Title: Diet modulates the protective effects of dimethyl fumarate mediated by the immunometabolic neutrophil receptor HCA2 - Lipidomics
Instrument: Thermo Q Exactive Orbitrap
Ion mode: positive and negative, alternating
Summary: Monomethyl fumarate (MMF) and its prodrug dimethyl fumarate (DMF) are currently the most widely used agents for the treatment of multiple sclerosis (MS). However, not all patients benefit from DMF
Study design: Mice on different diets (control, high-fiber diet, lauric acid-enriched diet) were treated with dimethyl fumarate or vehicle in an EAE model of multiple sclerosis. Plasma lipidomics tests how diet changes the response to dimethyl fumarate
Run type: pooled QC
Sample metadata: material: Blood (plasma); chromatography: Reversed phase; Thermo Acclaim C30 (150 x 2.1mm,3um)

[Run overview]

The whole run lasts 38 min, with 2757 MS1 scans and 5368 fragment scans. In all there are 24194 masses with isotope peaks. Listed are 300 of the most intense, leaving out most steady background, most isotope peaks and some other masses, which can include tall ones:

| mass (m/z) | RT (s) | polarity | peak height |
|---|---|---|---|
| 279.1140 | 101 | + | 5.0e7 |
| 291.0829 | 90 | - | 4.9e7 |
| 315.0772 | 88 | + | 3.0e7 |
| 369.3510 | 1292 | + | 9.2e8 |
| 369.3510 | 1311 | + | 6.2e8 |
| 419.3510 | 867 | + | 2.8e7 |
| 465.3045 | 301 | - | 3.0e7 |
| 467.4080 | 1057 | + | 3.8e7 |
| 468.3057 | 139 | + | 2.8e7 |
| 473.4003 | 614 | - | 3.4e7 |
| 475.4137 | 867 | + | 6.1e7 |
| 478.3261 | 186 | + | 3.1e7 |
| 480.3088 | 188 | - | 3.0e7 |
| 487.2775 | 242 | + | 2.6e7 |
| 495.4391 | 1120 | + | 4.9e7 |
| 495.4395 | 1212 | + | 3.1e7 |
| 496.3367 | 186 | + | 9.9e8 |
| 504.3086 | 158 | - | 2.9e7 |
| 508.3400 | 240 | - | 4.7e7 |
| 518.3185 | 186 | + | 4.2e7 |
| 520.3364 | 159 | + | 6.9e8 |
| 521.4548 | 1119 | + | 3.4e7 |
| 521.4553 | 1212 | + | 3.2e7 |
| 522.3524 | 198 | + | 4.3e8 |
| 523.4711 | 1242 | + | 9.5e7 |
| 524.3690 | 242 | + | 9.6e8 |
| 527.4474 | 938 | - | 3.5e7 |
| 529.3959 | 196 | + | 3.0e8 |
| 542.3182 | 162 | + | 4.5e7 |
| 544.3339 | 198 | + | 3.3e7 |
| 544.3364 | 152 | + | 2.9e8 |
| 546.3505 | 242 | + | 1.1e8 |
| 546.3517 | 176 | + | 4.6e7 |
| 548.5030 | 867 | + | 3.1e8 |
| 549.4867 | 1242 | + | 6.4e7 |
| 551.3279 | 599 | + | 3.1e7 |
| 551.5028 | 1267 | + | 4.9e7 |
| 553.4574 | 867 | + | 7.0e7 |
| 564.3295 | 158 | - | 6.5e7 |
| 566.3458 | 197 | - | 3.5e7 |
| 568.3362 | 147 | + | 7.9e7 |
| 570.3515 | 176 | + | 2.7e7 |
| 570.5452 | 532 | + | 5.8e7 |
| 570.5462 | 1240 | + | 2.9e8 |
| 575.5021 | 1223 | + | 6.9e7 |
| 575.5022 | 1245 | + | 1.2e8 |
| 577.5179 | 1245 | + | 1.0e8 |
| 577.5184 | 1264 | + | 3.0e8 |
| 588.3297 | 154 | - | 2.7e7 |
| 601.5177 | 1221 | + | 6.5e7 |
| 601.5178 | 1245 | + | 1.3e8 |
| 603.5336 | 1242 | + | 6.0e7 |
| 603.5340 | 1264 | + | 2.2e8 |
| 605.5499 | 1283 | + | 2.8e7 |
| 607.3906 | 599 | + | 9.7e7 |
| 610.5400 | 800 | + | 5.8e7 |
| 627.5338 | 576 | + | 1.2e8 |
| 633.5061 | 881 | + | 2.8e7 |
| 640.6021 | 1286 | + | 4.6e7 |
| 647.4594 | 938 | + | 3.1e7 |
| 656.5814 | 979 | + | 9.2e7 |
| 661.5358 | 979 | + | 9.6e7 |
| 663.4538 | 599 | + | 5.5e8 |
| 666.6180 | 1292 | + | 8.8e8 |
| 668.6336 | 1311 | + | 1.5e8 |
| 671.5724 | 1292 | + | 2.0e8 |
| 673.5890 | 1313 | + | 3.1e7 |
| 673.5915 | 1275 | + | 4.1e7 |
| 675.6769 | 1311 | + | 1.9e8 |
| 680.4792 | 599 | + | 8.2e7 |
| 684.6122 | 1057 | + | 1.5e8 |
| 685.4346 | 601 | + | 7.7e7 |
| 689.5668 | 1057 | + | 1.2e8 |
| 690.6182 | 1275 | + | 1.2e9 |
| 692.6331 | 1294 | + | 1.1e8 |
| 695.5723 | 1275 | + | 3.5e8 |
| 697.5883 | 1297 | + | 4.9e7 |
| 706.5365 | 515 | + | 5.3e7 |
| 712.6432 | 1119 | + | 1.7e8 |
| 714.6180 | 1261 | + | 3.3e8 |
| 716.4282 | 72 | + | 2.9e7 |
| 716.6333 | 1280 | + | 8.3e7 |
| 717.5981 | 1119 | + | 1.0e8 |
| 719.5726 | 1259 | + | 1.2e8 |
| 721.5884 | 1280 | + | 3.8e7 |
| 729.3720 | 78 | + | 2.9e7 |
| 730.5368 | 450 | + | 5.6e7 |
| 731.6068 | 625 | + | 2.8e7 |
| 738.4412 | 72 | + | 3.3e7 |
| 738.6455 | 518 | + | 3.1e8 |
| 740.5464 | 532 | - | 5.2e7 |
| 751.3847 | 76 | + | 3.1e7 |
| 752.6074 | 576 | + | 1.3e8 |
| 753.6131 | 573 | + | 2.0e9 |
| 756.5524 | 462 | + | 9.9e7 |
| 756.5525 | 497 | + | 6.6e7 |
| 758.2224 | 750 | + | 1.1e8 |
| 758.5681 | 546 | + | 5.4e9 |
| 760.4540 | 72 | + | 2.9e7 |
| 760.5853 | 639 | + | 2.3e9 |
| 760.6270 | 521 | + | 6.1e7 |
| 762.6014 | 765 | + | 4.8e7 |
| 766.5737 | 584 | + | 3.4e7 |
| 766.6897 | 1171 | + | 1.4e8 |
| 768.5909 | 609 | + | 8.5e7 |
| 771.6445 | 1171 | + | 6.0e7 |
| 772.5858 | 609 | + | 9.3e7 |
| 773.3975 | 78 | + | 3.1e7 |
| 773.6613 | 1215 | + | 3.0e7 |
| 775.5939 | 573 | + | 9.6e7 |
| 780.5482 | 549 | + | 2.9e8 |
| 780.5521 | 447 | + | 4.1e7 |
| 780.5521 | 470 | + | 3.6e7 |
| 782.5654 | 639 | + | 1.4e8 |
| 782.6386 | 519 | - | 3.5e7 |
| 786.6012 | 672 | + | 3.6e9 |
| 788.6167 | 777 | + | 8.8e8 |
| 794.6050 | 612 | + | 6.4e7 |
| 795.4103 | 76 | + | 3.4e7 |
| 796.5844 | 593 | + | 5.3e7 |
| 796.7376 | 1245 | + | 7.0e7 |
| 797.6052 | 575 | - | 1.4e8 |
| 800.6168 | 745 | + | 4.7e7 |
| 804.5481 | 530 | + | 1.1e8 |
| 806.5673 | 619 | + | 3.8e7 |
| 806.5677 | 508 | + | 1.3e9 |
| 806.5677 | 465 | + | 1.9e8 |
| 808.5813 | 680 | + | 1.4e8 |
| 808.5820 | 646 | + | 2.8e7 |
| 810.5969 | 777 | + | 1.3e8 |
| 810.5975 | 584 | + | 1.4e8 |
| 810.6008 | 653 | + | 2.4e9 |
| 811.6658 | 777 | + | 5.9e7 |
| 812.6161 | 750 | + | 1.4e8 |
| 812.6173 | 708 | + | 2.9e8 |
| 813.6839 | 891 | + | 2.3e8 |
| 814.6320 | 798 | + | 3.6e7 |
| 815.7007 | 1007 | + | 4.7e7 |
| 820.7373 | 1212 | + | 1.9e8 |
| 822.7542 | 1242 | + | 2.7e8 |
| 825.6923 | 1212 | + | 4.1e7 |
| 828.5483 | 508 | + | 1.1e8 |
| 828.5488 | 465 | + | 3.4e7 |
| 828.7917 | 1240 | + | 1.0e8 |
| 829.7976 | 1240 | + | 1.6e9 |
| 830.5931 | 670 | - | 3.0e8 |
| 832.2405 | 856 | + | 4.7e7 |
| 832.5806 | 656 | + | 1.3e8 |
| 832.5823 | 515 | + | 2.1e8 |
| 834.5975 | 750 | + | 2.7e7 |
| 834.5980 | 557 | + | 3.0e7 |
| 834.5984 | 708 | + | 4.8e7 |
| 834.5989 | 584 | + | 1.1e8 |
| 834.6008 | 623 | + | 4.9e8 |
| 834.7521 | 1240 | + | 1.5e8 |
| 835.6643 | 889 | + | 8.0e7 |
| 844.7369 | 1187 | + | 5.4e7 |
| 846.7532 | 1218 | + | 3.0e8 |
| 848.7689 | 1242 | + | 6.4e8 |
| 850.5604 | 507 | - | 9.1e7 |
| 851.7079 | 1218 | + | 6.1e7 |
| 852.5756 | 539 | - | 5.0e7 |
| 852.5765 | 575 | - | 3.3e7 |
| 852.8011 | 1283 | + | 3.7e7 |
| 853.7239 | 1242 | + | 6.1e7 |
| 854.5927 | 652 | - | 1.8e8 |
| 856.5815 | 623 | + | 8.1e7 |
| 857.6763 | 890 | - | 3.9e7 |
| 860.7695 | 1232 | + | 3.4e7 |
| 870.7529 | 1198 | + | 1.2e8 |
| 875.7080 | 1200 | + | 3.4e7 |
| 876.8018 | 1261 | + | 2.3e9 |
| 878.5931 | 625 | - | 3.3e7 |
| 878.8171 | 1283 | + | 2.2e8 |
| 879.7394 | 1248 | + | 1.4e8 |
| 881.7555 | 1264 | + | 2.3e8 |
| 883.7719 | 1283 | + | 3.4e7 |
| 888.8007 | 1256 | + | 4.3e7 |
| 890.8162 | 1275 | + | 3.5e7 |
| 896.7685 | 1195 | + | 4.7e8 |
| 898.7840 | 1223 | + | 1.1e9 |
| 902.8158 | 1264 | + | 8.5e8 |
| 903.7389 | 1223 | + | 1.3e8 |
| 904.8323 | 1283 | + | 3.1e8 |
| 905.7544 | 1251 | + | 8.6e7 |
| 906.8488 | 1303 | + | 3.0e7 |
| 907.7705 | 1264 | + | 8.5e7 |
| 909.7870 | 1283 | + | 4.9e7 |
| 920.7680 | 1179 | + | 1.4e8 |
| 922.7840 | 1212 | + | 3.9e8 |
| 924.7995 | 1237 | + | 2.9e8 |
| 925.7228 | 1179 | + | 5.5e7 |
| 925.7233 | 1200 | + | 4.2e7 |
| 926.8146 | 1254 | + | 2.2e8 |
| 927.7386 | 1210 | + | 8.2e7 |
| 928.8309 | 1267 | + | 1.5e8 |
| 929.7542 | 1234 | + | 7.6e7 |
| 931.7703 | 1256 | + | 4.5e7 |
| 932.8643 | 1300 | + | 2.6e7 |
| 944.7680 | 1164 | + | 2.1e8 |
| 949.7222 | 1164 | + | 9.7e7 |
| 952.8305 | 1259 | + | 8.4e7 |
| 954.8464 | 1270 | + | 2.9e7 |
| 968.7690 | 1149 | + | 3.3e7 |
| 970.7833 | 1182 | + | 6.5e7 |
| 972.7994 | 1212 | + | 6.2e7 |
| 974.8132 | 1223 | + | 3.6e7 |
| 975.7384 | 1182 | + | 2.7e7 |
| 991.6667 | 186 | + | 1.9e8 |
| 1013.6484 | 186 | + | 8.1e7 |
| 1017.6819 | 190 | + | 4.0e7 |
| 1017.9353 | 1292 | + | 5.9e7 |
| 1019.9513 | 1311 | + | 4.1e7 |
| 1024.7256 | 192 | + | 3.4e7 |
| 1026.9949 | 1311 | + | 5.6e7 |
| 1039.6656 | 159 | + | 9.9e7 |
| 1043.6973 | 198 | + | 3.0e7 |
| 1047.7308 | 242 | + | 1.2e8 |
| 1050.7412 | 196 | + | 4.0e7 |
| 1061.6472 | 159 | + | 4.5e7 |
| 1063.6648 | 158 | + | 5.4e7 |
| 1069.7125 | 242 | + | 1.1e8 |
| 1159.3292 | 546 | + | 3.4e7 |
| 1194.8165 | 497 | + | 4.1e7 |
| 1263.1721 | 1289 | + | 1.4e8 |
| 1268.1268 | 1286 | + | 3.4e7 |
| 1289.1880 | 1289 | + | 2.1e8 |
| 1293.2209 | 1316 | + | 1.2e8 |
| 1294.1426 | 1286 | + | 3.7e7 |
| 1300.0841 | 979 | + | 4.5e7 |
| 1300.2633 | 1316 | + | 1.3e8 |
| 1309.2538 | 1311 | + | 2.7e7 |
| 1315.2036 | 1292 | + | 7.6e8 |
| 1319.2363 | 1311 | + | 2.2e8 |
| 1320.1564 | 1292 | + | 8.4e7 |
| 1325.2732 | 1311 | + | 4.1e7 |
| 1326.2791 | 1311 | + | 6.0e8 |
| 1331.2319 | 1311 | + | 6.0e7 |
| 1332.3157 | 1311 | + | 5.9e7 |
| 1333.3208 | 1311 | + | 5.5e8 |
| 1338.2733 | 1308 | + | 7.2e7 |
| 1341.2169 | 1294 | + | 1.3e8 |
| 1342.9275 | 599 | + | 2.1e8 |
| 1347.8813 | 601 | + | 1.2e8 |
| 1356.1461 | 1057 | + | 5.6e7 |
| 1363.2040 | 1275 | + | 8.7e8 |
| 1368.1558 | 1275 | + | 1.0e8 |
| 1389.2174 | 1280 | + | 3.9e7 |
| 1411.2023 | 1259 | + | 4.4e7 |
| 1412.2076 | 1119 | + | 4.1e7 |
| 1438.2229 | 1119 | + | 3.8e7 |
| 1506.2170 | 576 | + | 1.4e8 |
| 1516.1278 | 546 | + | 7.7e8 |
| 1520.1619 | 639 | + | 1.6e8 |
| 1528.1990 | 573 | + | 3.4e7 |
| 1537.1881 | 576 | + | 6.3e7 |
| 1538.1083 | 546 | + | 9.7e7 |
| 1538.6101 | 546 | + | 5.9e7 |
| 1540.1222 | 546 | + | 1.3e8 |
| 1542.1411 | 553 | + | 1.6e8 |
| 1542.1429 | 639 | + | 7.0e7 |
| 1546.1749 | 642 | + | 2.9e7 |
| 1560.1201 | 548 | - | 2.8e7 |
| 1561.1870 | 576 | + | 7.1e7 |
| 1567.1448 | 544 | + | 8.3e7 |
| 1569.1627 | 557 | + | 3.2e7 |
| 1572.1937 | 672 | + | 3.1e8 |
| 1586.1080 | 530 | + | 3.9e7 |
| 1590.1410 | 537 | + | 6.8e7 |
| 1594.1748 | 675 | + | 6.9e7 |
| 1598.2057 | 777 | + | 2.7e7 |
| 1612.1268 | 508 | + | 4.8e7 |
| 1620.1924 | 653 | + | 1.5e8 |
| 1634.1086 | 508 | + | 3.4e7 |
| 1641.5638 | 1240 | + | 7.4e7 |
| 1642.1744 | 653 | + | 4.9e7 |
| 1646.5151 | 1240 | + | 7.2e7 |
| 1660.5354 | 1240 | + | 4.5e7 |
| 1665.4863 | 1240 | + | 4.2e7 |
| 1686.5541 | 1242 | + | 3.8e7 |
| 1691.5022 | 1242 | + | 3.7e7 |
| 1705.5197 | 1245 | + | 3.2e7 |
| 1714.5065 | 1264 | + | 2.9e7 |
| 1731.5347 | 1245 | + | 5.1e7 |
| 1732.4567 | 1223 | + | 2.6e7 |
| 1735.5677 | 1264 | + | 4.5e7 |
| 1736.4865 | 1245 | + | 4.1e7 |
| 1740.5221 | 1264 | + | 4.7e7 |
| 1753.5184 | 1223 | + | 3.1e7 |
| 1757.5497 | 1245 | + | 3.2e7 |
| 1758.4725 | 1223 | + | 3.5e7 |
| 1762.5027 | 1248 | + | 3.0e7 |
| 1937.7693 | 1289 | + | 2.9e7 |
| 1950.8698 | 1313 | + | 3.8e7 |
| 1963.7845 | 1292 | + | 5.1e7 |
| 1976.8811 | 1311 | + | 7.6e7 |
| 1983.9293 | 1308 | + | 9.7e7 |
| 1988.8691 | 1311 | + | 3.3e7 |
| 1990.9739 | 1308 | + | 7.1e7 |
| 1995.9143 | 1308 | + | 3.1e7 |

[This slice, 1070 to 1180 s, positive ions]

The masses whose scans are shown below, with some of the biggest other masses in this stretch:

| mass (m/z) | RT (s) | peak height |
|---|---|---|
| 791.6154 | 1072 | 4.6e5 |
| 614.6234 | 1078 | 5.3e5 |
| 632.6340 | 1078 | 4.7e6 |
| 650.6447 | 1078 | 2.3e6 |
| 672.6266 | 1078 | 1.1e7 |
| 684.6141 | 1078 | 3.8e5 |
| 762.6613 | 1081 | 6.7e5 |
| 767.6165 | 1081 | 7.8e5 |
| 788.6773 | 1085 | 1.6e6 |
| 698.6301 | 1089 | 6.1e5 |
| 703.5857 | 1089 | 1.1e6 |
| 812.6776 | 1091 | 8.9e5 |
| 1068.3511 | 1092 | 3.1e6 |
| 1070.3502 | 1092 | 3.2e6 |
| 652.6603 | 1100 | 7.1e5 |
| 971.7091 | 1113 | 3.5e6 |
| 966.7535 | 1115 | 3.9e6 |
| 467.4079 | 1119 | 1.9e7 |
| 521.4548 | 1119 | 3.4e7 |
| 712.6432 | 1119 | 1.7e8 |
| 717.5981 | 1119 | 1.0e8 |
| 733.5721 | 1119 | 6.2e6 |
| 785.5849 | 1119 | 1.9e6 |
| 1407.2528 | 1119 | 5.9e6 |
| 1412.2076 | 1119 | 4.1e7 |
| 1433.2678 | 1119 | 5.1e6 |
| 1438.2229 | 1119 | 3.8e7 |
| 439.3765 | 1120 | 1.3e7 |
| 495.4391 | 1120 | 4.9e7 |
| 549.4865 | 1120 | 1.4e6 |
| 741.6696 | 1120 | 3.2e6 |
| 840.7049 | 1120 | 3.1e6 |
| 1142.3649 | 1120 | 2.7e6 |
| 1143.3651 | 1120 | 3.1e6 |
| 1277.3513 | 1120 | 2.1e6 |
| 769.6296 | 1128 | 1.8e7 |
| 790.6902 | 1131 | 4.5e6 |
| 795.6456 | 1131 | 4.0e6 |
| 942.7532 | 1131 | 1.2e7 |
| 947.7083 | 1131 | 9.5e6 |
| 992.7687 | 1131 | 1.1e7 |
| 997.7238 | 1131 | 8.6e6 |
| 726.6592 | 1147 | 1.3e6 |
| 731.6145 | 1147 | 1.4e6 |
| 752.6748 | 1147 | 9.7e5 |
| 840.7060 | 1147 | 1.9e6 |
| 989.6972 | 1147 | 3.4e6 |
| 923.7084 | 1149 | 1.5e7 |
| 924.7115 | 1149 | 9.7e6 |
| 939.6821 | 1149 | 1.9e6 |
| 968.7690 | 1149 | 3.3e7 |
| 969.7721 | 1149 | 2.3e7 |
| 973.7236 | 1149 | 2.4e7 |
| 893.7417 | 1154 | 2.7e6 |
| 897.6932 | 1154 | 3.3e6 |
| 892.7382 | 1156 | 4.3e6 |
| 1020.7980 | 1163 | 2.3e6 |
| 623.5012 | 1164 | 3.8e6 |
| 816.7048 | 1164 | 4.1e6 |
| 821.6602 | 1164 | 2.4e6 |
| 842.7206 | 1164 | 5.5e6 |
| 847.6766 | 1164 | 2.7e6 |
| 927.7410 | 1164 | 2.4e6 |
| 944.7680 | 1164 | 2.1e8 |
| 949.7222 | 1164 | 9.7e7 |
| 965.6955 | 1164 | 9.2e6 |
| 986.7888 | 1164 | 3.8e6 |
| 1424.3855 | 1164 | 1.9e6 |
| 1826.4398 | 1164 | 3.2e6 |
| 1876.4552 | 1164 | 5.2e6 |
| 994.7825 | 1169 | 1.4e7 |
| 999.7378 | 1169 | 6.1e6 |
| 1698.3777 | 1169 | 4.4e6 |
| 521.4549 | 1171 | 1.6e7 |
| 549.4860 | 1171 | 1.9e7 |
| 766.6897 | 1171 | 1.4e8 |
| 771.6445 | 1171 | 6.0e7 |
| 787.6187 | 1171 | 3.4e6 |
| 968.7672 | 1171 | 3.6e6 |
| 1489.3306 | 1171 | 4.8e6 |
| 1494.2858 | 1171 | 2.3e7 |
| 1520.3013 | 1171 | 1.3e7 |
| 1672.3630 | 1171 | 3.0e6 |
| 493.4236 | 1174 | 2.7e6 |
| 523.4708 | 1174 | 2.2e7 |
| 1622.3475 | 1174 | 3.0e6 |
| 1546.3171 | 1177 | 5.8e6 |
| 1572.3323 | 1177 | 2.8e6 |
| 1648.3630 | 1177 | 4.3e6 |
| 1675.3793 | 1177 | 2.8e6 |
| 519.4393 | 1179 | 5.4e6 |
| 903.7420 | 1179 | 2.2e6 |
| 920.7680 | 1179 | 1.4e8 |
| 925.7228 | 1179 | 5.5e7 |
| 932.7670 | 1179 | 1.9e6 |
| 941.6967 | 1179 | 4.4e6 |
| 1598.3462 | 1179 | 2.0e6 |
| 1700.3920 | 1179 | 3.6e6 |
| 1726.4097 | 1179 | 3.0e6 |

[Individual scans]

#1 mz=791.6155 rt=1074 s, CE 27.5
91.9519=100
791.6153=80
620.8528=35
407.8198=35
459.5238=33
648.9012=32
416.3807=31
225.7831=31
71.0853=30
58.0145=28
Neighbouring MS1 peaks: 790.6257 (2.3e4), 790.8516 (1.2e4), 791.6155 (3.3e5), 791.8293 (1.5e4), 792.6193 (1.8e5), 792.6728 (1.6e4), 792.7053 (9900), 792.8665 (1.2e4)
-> The ion is C49H84NaO6+. This scan alone may not settle the call. Some main peaks are unassigned, so the spectrum may be mixed.

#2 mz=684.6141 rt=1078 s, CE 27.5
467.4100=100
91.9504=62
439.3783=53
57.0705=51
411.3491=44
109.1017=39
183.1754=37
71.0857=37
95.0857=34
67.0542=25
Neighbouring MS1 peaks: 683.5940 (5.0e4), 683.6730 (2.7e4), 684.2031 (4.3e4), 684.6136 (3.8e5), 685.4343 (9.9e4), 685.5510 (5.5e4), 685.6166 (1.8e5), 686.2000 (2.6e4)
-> Level 3: TG 38:0 | C41H78O6 | [M+NH4]+. Only the total of carbons and double bonds is known.
Peak assignments:
  467.4100 C29H55O4+
  439.3783 C27H51O4+
  411.3491 C25H47O4+
  183.1754 C12H23O+
  109.1017 C8H13+
  95.0857 C7H11+
  71.0857 C5H11+
  67.0542 C5H7+
  57.0705 C4H9+

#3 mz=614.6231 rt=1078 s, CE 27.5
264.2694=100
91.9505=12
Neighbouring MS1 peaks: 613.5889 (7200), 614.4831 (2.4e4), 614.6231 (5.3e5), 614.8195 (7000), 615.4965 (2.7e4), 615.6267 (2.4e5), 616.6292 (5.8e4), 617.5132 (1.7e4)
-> Ion C42H80NO+, likely [M+H-2H2O]+ of C42H83NO3; structure open. This scan alone may not settle the call. (p = 0.78).
Peak assignments:
  264.2694 C18H34N+

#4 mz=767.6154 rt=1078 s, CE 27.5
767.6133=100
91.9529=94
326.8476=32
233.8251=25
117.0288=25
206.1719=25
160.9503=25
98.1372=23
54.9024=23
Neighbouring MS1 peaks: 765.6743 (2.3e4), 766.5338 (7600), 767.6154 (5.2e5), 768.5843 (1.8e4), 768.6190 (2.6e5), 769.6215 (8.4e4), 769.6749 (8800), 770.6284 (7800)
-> The ion is C47H84NaO6+. This scan alone may not settle the call. Some main peaks are unassigned, so the spectrum may be mixed.

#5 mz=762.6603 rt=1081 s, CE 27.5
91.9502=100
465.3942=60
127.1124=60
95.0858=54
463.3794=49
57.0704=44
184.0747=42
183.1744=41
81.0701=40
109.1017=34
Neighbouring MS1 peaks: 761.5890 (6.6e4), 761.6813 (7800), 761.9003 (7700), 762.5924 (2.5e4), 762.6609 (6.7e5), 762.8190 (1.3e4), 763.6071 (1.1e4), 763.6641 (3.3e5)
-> Formula only (level 4): ion C47H88NO6+; adduct uncertain.
Peak assignments:
  465.3942 C29H53O4+
  463.3794 C29H51O4+
  183.1744 C12H23O+
  127.1124 C8H15O+
  109.1017 C8H13+
  95.0858 C7H11+
  81.0701 C6H9+
  57.0704 C4H9+

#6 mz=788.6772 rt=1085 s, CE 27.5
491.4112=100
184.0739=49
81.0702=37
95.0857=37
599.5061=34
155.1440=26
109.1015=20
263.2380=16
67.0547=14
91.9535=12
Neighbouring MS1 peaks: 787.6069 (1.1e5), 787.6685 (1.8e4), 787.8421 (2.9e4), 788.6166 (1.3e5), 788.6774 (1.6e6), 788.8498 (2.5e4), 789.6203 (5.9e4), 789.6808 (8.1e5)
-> triacylglycerol; TG 46:4; C49H86O6; [M+NH4]+.
Peak assignments:
  599.5061 C39H67O4+
  491.4112 C31H55O4+
  263.2380 C18H31O+
  155.1440 C10H19O+
  109.1015 C8H13+
  95.0857 C7H11+
  81.0702 C6H9+
  67.0547 C5H7+

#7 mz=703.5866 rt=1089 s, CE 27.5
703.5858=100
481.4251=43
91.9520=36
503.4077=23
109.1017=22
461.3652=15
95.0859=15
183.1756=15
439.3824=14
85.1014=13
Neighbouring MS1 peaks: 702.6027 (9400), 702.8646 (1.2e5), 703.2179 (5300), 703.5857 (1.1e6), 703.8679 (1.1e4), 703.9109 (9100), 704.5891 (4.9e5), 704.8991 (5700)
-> Best ion formula, uncertain: C42H80NaO6+.
Peak assignments:
  703.5858 C42H80NaO6+ (precursor)
  503.4077 C30H56NaO4+
  461.3652 C27H50NaO4+
  439.3824 C27H51O4+
  183.1756 C12H23O+
  109.1017 C8H13+
  95.0859 C7H11+
  85.1014 C6H13+

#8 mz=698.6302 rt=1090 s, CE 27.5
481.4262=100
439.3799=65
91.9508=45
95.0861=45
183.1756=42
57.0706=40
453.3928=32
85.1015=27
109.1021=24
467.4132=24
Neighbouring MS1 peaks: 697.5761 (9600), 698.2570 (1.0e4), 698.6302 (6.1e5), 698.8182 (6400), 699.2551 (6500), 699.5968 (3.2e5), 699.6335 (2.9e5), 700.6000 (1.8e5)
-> [M+NH4]+ of TG 39:0, C42H80O6 (rule-based lipid annotation). Only the total of carbons and double bonds is known.
Peak assignments:
  481.4262 C30H57O4+
  467.4132 C29H55O4+
  453.3928 C28H53O4+
  439.3799 C27H51O4+
  183.1756 C12H23O+
  109.1021 C8H13+
  95.0861 C7H11+
  85.1015 C6H13+
  57.0706 C4H9+

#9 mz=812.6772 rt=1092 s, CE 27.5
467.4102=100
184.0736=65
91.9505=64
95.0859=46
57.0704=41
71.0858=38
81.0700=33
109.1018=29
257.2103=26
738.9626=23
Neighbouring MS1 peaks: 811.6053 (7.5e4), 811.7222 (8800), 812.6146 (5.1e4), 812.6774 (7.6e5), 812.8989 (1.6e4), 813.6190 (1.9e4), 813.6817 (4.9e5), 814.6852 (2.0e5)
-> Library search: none. No formula scored well.

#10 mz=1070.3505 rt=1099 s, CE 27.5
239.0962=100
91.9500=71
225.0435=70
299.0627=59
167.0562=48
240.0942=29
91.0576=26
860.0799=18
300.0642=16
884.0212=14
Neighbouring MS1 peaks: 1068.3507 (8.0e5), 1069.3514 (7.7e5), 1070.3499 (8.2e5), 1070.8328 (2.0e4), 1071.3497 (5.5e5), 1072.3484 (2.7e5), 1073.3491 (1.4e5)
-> Reads as siloxane background ion. (p = 0.95)

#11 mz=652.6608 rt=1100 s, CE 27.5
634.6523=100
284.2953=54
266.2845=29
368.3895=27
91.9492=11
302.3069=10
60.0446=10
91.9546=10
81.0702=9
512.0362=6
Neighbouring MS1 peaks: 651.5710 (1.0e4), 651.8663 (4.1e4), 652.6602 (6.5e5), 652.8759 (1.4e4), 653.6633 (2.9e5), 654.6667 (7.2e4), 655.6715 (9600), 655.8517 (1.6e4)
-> Ion C42H86NO3+, likely [M+H]+ of C42H85NO3; structure open. (p = 0.97).
Peak assignments:
  634.6523 C42H84NO2+
  368.3895 C24H50NO+
  302.3069 C18H40NO2+
  284.2953 C18H38NO+
  266.2845 C18H36N+
  81.0702 C6H9+
  60.0446 C2H6NO+

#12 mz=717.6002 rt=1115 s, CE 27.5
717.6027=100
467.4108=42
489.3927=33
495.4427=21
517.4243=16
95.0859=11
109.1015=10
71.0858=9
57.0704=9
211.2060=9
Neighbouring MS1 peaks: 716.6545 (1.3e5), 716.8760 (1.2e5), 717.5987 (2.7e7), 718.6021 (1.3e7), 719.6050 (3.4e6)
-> Ion C43H82NaO6+, likely [M+Na]+ of C43H82O6; structure open. (p = 0.96).
Peak assignments:
  717.6027 C43H82NaO6+ (precursor)
  517.4243 C31H58NaO4+
  489.3927 C29H54NaO4+
  211.2060 C14H27O+
  109.1015 C8H13+
  95.0859 C7H11+
  71.0858 C5H11+
  57.0704 C4H9+

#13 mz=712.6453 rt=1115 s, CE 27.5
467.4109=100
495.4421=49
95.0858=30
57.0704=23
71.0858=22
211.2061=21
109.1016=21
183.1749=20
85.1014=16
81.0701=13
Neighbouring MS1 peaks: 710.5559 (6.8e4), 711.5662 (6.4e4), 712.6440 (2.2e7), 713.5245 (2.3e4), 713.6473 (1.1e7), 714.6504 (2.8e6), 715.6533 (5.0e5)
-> Elutes with scan 12, and the two masses fit one molecule, C43H82O6, as [M+Na]+ there and [M+NH4]+ here. Level 3: TG 40:0 | C43H82O6 | [M+NH4]+.
Peak assignments:
  495.4421 C31H59O4+
  467.4109 C29H55O4+
  211.2061 C14H27O+
  183.1749 C12H23O+
  109.1016 C8H13+
  95.0858 C7H11+
  85.1014 C6H13+
  81.0701 C6H9+
  71.0858 C5H11+
  57.0704 C4H9+

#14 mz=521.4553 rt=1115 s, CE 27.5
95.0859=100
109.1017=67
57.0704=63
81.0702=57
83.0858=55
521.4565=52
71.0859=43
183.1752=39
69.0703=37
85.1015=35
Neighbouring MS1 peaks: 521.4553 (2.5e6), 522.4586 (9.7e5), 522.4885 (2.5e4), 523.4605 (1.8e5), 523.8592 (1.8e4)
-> Ion C33H61O4+, likely [M+H-H2O]+ of C33H62O5; structure open. (p = 0.91). Likely class: Glycerolipids.
Peak assignments:
  521.4565 C33H61O4+ (precursor)
  183.1752 C12H23O+
  109.1017 C8H13+
  95.0859 C7H11+
  85.1015 C6H13+
  83.0858 C6H11+
  81.0702 C6H9+
  71.0859 C5H11+
  69.0703 C5H9+
  57.0704 C4H9+

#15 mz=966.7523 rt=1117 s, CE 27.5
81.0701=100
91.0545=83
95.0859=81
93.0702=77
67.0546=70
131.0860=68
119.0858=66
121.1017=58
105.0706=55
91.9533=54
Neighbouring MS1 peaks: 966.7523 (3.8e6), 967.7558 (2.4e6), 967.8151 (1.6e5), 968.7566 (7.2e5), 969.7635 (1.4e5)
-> Ion C63H100NO6+, likely [M+NH4]+ of C63H96O6; structure open. (p = 0.96).
Peak assignments:
  131.0860 C10H11+
  121.1017 C9H13+
  119.0858 C9H11+
  105.0706 C8H9+
  95.0859 C7H11+
  93.0702 C7H9+
  91.0545 C7H7+
  81.0701 C6H9+
  67.0546 C5H7+

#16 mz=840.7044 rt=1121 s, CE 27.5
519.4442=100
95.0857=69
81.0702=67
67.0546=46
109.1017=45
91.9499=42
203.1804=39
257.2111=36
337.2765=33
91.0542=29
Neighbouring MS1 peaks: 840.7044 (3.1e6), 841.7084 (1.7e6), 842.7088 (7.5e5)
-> The ion is C53H94NO6+. (p = 1.00). Likely class: Glycerolipids.
Peak assignments:
  519.4442 C33H59O4+
  337.2765 C21H37O3+
  257.2111 C15H29O3+
  203.1804 C15H23+
  109.1017 C8H13+
  95.0857 C7H11+
  91.0542 C7H7+
  81.0702 C6H9+
  67.0546 C5H7+

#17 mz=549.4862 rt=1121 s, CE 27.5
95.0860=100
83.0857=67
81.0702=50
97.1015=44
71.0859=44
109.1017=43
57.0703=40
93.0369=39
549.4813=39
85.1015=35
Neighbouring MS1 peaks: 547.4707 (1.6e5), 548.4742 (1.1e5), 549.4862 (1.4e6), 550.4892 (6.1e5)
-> Best ion formula, uncertain: C35H65O4+.
Peak assignments:
  109.1017 C8H13+
  97.1015 C7H13+
  95.0860 C7H11+
  85.1015 C6H13+
  83.0857 C6H11+
  81.0702 C6H9+
  71.0859 C5H11+
  57.0703 C4H9+

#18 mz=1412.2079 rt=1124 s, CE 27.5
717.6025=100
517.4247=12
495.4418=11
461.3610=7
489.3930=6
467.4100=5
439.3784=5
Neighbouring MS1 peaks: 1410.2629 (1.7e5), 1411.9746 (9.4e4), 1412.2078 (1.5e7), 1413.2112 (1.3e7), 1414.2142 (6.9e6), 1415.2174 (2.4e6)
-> Comes out with scan 13, and together they fit one molecule, C43H82O6, as [M+NH4]+ there and [2M+Na]+ here. That would make the ion C86H164NaO12+.

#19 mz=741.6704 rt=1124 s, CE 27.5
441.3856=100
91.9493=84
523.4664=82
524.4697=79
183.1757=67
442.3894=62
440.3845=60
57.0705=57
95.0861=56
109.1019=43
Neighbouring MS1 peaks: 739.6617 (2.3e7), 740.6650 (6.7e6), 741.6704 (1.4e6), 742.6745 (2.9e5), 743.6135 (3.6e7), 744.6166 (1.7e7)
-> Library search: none. No formula scored well.

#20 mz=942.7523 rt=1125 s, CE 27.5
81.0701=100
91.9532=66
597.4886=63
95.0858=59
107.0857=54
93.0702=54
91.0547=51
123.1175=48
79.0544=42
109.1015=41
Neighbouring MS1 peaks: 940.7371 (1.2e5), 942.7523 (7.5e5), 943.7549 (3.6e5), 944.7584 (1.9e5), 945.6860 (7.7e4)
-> Best ion formula, uncertain: C61H100NO6+.
Peak assignments:
  597.4886 C39H65O4+
  123.1175 C9H15+
  109.1015 C8H13+
  107.0857 C8H11+
  95.0858 C7H11+
  93.0702 C7H9+
  91.0547 C7H7+
  81.0701 C6H9+
  79.0544 C6H7+

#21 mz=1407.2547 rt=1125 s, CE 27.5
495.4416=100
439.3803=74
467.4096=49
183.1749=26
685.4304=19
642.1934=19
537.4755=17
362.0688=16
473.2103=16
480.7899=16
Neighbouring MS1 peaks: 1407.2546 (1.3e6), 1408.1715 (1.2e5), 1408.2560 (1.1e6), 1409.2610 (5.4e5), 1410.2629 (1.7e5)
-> Appears at about the same time as scan 13, and together they fit one molecule, C43H82O6, as [M+NH4]+ there and [2M+NH4]+ here. So this ion is probably C86H168NO12+.
Peak assignments:
  495.4416 C31H59O4+
  467.4096 C29H55O4+
  439.3803 C27H51O4+
  183.1749 C12H23O+

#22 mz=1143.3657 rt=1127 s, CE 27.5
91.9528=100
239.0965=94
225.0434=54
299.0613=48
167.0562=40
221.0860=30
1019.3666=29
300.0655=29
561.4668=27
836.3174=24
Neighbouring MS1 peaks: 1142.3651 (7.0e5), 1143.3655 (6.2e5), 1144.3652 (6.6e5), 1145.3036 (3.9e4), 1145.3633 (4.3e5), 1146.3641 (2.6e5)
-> Reads as siloxane background ion. (p = 0.95)

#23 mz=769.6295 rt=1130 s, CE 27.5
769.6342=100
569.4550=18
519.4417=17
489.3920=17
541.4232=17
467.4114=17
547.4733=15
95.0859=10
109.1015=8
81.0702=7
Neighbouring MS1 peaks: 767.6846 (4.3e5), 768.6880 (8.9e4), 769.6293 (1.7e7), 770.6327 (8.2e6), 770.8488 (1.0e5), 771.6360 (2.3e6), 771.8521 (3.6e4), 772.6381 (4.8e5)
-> Ion C47H86NaO6+, likely [M+Na]+ of C47H86O6; structure open. (p = 0.92). Likely class: Glycerolipids.
Peak assignments:
  769.6342 C47H86NaO6+ (precursor)
  569.4550 C35H62NaO4+
  541.4232 C33H58NaO4+
  109.1015 C8H13+
  95.0859 C7H11+
  81.0702 C6H9+

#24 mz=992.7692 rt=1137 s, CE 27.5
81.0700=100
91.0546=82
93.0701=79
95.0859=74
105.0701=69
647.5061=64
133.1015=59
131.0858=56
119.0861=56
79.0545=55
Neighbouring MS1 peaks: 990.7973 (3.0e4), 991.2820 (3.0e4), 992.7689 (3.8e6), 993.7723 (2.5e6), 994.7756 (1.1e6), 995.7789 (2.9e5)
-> Ion C65H102NO6+, likely [M+NH4]+ of C65H98O6; structure open. (p = 0.98).
Peak assignments:
  647.5061 C43H67O4+
  133.1015 C10H13+
  131.0858 C10H11+
  119.0861 C9H11+
  105.0701 C8H9+
  95.0859 C7H11+
  93.0701 C7H9+
  91.0546 C7H7+
  81.0700 C6H9+
  79.0545 C6H7+

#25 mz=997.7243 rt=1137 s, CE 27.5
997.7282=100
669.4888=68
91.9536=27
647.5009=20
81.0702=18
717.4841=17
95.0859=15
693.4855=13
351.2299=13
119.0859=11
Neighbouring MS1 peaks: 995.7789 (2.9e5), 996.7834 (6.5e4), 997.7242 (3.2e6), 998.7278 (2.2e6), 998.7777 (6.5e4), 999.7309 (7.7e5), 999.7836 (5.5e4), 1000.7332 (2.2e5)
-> Appears at about the same time as scan 24, and the two masses fit one molecule, C65H98O6, as [M+NH4]+ there and [M+Na]+ here. That would make the ion C65H98NaO6+.
Peak assignments:
  997.7282 C65H98NaO6+ (precursor)
  717.4841 C47H66NaO4+
  351.2299 C22H32NaO2+
  119.0859 C9H11+
  95.0859 C7H11+
  81.0702 C6H9+

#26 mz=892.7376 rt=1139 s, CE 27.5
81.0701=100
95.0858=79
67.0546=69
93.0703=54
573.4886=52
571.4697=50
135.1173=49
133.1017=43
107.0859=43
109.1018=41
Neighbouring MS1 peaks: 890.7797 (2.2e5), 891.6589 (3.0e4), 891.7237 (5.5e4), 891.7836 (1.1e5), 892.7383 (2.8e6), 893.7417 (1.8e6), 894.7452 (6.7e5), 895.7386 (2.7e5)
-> [M+NH4]+ of TG 54:8, C57H94O6 (rule-based lipid annotation).
Peak assignments:
  573.4886 C37H65O4+
  571.4697 C37H63O4+
  135.1173 C10H15+
  133.1017 C10H13+
  109.1018 C8H13+
  107.0859 C8H11+
  95.0858 C7H11+
  93.0703 C7H9+
  81.0701 C6H9+
  67.0546 C5H7+

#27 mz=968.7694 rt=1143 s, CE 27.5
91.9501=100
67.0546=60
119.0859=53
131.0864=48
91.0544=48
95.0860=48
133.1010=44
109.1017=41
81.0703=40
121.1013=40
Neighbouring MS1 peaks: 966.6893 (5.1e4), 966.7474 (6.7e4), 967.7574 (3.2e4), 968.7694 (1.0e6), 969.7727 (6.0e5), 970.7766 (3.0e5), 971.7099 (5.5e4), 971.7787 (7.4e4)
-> The ion is C63H102NO6+. (p = 0.95). Likely class: Glycerolipids.
Peak assignments:
  133.1010 C10H13+
  131.0864 C10H11+
  121.1013 C9H13+
  119.0859 C9H11+
  109.1017 C8H13+
  95.0860 C7H11+
  91.0544 C7H7+
  81.0703 C6H9+
  67.0546 C5H7+

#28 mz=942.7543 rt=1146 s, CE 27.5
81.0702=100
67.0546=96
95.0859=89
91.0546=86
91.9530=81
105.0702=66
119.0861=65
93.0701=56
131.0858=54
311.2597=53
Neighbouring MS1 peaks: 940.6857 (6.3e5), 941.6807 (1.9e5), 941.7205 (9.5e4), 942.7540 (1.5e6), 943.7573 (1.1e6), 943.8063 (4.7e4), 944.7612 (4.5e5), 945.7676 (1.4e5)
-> The ion is C61H100NO6+. (p = 1.00). Likely class: Glycerolipids.
Peak assignments:
  311.2597 C19H35O3+
  131.0858 C10H11+
  119.0861 C9H11+
  105.0702 C8H9+
  95.0859 C7H11+
  93.0701 C7H9+
  91.0546 C7H7+
  81.0702 C6H9+
  67.0546 C5H7+

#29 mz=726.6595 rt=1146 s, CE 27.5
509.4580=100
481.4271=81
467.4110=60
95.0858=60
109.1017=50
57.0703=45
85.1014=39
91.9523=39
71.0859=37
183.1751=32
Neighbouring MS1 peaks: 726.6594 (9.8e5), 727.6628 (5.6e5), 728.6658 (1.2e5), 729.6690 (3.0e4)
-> Lipid: TG 41:0 (C44H84O6, [M+NH4]+).
Peak assignments:
  509.4580 C32H61O4+
  481.4271 C30H57O4+
  467.4110 C29H55O4+
  183.1751 C12H23O+
  109.1017 C8H13+
  95.0858 C7H11+
  85.1014 C6H13+
  71.0859 C5H11+
  57.0703 C4H9+

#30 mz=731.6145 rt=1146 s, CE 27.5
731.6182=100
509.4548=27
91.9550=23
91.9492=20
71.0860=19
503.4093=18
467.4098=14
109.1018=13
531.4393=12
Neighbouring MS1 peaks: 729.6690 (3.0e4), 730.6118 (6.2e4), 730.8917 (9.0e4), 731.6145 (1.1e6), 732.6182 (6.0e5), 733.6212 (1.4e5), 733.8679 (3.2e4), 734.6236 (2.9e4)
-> Appears at about the same time as scan 29, and the two masses fit one molecule, C44H84O6, as [M+NH4]+ there and [M+Na]+ here. So this ion is probably C44H84NaO6+.
Peak assignments:
  731.6182 C44H84NaO6+ (precursor)
  531.4393 C32H60NaO4+
  503.4093 C30H56NaO4+
  109.1018 C8H13+
  71.0860 C5H11+

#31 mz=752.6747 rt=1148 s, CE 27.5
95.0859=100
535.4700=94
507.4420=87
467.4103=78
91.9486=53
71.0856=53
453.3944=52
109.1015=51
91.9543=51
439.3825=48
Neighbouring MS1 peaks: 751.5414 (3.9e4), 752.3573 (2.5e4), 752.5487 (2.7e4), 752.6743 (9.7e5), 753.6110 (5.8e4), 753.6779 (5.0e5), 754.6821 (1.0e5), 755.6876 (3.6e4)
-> The ion is C46H90NO6+. (p = 1.00). Likely class: Glycerolipids.
Peak assignments:
  535.4700 C34H63O4+
  507.4420 C32H59O4+
  467.4103 C29H55O4+
  453.3944 C28H53O4+
  439.3825 C27H51O4+
  109.1015 C8H13+
  95.0859 C7H11+
  71.0856 C5H11+

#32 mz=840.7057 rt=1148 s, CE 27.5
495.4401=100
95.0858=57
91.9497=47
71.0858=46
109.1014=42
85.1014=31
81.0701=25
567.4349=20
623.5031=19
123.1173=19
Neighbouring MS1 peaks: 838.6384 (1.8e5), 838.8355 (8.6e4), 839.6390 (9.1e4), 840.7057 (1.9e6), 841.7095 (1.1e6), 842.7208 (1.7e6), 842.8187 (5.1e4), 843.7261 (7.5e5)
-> Ion C53H94NO6+, likely [M+NH4]+ of C53H90O6; structure open. (p = 0.90). Likely class: Glycerolipids.
Peak assignments:
  623.5031 C41H67O4+
  495.4401 C31H59O4+
  123.1173 C9H15+
  109.1014 C8H13+
  95.0858 C7H11+
  85.1014 C6H13+
  81.0701 C6H9+
  71.0858 C5H11+

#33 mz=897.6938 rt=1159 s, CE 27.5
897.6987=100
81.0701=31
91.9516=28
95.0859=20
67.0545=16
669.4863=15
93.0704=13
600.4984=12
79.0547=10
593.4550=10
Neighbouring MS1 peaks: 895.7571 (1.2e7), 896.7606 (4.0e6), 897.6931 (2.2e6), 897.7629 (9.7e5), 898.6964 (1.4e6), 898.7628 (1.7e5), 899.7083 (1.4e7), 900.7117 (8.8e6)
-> This mass peaks at the same time as that of scan 26, and the two masses fit one molecule, C57H94O6, as [M+NH4]+ there and [M+Na]+ here. The ion is then C57H94NaO6+.
Peak assignments:
  897.6987 C57H94NaO6+ (precursor)
  669.4863 C43H66NaO4+
  95.0859 C7H11+
  93.0704 C7H9+
  81.0701 C6H9+
  79.0547 C6H7+
  67.0545 C5H7+

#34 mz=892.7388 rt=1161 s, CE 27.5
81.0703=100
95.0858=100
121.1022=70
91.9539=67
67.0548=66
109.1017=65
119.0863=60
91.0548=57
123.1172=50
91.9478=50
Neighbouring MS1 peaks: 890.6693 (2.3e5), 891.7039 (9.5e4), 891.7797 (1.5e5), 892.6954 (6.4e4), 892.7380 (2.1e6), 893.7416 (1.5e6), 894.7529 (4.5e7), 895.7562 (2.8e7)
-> The ion is C57H98NO6+. (p = 1.00). Likely class: Glycerolipids.
Peak assignments:
  123.1172 C9H15+
  121.1022 C9H13+
  119.0863 C9H11+
  109.1017 C8H13+
  95.0858 C7H11+
  91.0548 C7H7+
  81.0703 C6H9+
  67.0548 C5H7+

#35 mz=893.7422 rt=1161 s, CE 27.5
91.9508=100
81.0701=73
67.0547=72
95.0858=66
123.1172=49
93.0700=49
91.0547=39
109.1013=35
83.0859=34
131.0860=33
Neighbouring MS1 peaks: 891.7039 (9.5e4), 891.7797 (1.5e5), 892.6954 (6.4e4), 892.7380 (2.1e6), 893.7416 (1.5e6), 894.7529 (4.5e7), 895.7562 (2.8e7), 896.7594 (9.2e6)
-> The ion is C57H98NO6+. (p = 0.98) Likely class: Glycerolipids. The selected precursor is its M+1 isotope peak.

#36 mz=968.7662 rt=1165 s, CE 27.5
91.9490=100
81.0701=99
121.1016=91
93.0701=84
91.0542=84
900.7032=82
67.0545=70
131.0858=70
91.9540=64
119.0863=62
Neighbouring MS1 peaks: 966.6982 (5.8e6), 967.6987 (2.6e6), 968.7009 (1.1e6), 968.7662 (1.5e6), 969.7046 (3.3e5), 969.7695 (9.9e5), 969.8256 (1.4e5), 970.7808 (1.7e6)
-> Best ion formula, uncertain: C63H102NO6+. (p = 0.73).
Peak assignments:
  131.0858 C10H11+
  121.1016 C9H13+
  119.0863 C9H11+
  93.0701 C7H9+
  91.0542 C7H7+
  81.0701 C6H9+
  67.0545 C5H7+

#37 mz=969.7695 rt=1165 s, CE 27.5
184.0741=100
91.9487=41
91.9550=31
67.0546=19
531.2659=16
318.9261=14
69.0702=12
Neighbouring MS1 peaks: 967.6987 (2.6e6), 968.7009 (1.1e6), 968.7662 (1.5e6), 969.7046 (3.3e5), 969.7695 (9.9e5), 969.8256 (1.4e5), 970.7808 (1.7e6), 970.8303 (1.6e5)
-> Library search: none. No formula scored well.

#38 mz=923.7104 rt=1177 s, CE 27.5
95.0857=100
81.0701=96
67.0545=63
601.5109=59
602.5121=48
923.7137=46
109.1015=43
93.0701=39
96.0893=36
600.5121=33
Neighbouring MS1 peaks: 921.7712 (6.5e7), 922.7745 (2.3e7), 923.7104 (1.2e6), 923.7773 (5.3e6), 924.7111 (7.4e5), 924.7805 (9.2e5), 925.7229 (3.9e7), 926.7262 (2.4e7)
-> Best ion formula, uncertain: C59H96NaO6+. The spectrum may be mixed.
Peak assignments:
  923.7137 C59H96NaO6+ (precursor)
  602.5121 C42H66O2+•
  109.1015 C8H13+
  95.0857 C7H11+
  93.0701 C7H9+
  81.0701 C6H9+
  67.0545 C5H7+

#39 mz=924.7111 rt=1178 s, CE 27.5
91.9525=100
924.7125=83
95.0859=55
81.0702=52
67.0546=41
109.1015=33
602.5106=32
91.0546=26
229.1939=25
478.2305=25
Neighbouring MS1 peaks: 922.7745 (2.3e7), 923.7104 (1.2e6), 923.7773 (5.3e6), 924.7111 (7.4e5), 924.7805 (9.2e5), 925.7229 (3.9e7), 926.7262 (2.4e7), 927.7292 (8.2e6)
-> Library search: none. No formula scored well. The spectrum may be mixed.

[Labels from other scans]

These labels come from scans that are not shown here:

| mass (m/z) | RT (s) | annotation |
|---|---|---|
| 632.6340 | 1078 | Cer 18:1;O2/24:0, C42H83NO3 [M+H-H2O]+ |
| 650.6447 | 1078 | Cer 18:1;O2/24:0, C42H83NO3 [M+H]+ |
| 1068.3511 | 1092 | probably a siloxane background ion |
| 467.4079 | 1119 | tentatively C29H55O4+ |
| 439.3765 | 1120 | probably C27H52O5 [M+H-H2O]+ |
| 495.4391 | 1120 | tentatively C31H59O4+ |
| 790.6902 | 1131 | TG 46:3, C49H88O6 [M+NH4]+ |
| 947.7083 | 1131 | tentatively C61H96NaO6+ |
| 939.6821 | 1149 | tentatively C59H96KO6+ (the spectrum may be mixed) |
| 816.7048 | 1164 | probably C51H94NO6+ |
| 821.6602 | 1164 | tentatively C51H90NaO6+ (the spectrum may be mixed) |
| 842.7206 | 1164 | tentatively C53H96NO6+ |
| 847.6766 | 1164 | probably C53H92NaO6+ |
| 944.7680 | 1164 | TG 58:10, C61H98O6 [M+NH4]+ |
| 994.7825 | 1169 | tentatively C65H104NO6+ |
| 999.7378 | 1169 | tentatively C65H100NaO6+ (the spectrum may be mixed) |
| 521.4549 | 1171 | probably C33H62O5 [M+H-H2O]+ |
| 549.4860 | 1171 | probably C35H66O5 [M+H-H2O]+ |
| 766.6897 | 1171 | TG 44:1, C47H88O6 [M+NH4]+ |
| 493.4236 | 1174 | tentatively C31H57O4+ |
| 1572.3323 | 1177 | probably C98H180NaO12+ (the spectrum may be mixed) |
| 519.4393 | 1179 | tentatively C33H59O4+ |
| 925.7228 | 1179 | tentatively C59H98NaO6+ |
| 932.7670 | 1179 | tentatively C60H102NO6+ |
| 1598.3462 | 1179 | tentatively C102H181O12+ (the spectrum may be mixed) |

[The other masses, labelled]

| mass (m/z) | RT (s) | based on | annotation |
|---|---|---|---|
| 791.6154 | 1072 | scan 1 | probably C49H84NaO6+ (the spectrum may be mixed) |
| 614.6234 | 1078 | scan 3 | probably C42H83NO3 [M+H-2H2O]+ |
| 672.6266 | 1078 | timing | probably [M+Na]+ of the molecule that gives 650.6447 (Cer 18:1;O2/24:0) |
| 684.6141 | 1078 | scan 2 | TG 38:0, C41H78O6 [M+NH4]+ |
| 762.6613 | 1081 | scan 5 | C47H88NO6+ |
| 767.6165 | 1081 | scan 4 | probably C47H84NaO6+ (the spectrum may be mixed) |
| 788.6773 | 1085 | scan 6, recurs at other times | TG 46:4, C49H86O6 [M+NH4]+ (perhaps background, or a peak's tail) |
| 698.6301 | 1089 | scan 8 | TG 39:0, C42H80O6 [M+NH4]+ |
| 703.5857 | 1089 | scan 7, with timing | probably [M+Na]+ of the molecule that gives 698.6301 (TG 39:0) |
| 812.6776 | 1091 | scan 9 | unknown |
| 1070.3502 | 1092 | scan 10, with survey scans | probably an isotope peak of 1068.3511 |
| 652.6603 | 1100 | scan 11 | probably C42H85NO3 [M+H]+ |
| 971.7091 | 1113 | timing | probably [M+Na]+ of the molecule that gives 966.7535 (C63H96O6) |
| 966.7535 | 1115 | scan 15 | probably C63H96O6 [M+NH4]+ |
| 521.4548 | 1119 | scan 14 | probably C33H62O5 [M+H-H2O]+ |
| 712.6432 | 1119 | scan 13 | TG 40:0, C43H82O6 [M+NH4]+ |
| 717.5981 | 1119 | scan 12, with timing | probably [M+Na]+ of the molecule that gives 712.6432 (TG 40:0) |
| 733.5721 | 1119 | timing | probably [M+K]+ of the molecule that gives 712.6432 (TG 40:0) |
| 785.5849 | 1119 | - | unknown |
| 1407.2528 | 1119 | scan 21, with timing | probably [2M+NH4]+ of the molecule that gives 712.6432 (TG 40:0) |
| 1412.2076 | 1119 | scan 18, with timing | probably [2M+Na]+ of the molecule that gives 712.6432 (TG 40:0) |
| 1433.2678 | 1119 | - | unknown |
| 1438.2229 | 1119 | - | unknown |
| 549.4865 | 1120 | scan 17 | tentatively C35H65O4+ |
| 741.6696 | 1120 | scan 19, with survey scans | probably an isotope peak of 738.6582 |
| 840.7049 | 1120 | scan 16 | C53H94NO6+ |
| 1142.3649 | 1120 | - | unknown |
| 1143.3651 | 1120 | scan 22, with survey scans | probably an isotope peak of 1142.3649 |
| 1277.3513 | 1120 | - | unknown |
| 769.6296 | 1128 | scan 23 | probably C47H86O6 [M+Na]+ |
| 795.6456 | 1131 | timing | probably [M+Na]+ of the molecule that gives 790.6902 (TG 46:3) |
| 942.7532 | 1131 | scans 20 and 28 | tentatively C61H100NO6+ |
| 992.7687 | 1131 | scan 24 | probably C65H98O6 [M+NH4]+ |
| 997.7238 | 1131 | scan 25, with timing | probably [M+Na]+ of the molecule that gives 992.7687 (C65H98O6) |
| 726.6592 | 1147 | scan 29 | TG 41:0, C44H84O6 [M+NH4]+ |
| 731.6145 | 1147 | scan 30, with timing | probably [M+Na]+ of the molecule that gives 726.6592 (TG 41:0) |
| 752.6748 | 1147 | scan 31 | C46H90NO6+ |
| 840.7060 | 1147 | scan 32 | probably C53H90O6 [M+NH4]+ |
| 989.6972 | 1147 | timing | probably [M+K]+ of the molecule that gives 968.7690 (C63H98O6) |
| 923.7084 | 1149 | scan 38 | tentatively C59H96NaO6+ (the spectrum may be mixed) |
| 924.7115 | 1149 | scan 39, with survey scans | probably an isotope peak of 923.7084 |
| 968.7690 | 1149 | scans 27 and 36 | C63H102NO6+, which with 973.7236 and 989.6972 fits [M+NH4]+ of C63H98O6 |
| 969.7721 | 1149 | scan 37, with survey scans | probably an isotope peak of 968.7690 |
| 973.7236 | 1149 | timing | probably [M+Na]+ of the molecule that gives 968.7690 (C63H98O6) |
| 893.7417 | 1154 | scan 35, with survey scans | probably an isotope peak of 892.7382 |
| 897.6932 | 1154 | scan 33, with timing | probably [M+Na]+ of the molecule that gives 892.7382 (TG 54:8) |
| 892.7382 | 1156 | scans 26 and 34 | TG 54:8, C57H94O6 [M+NH4]+ |
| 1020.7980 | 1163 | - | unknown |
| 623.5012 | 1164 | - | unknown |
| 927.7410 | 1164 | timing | probably [M+H]+ of the molecule that gives 944.7680 (TG 58:10) |
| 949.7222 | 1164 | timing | probably [M+Na]+ of the molecule that gives 944.7680 (TG 58:10) |
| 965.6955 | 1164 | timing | probably [M+K]+ of the molecule that gives 944.7680 (TG 58:10) |
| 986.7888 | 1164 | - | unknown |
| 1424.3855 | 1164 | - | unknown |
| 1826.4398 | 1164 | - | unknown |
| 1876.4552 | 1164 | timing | probably [2M+Na]+ of the molecule that gives 944.7680 (TG 58:10) |
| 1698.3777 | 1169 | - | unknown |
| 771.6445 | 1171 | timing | probably [M+Na]+ of the molecule that gives 766.6897 (TG 44:1) |
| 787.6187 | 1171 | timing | probably [M+K]+ of the molecule that gives 766.6897 (TG 44:1) |
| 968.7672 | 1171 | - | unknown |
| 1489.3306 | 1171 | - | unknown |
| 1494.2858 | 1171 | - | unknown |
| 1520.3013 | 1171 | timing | probably [2M+Na]+ of the molecule that gives 766.6897 (TG 44:1) |
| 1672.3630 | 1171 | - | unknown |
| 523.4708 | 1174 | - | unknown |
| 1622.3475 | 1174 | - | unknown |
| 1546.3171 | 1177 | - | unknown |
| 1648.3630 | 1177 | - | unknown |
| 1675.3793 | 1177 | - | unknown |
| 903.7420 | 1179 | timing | probably [M+H]+ of the molecule that gives 925.7228 (tentatively C59H98O6) |
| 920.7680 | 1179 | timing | probably [M+NH4]+ of the molecule that gives 925.7228 (tentatively C59H98O6) |
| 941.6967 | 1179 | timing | probably [M+K]+ of the molecule that gives 925.7228 (tentatively C59H98O6) |
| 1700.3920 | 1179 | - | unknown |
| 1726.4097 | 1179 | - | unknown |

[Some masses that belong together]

- At 1078 s, 2 masses probably come from one molecule, Cer 18:1;O2/24:0 (C42H83NO3): 650.6447 [M+H]+ and 672.6266 [M+Na]+.
- At 1089 s, 2 masses probably come from one molecule, TG 39:0 (C42H80O6): 698.6301 [M+NH4]+ and 703.5857 [M+Na]+.
- At 1115 s, 2 masses probably come from one molecule, C63H96O6: 966.7535 [M+NH4]+ and 971.7091 [M+Na]+.
- At 1119 s, 5 masses probably come from one molecule, TG 40:0 (C43H82O6): 712.6432 [M+NH4]+, 717.5981 [M+Na]+, 733.5721 [M+K]+, 1412.2076 [2M+Na]+ and 1407.2528 [2M+NH4]+.
- At 1131 s, 2 masses probably come from one molecule, TG 46:3 (C49H88O6): 790.6902 [M+NH4]+ and 795.6456 [M+Na]+.
- At 1131 s, 2 masses probably come from one molecule, C65H98O6: 992.7687 [M+NH4]+ and 997.7238 [M+Na]+.
- At 1147 s, 2 masses probably come from one molecule, TG 41:0 (C44H84O6): 726.6592 [M+NH4]+ and 731.6145 [M+Na]+.
- At 1149 s, 3 masses probably come from one molecule, C63H98O6: 968.7690 [M+NH4]+, 973.7236 [M+Na]+ and 989.6972 [M+K]+.
- At 1156 s, 2 masses probably come from one molecule, TG 54:8 (C57H94O6): 892.7382 [M+NH4]+ and 897.6932 [M+Na]+.
- At 1164 s, 5 masses probably come from one molecule, TG 58:10 (C61H98O6): 944.7680 [M+NH4]+, 927.7410 [M+H]+, 949.7222 [M+Na]+, 965.6955 [M+K]+ and 1876.4552 [2M+Na]+.
- At 1171 s, 4 masses probably come from one molecule, TG 44:1 (C47H88O6): 766.6897 [M+NH4]+, 771.6445 [M+Na]+, 787.6187 [M+K]+ and 1520.3013 [2M+Na]+.
- At 1179 s, 4 masses probably come from one molecule, C59H98O6: 925.7228 [M+Na]+, 903.7420 [M+H]+, 920.7680 [M+NH4]+ and 941.6967 [M+K]+.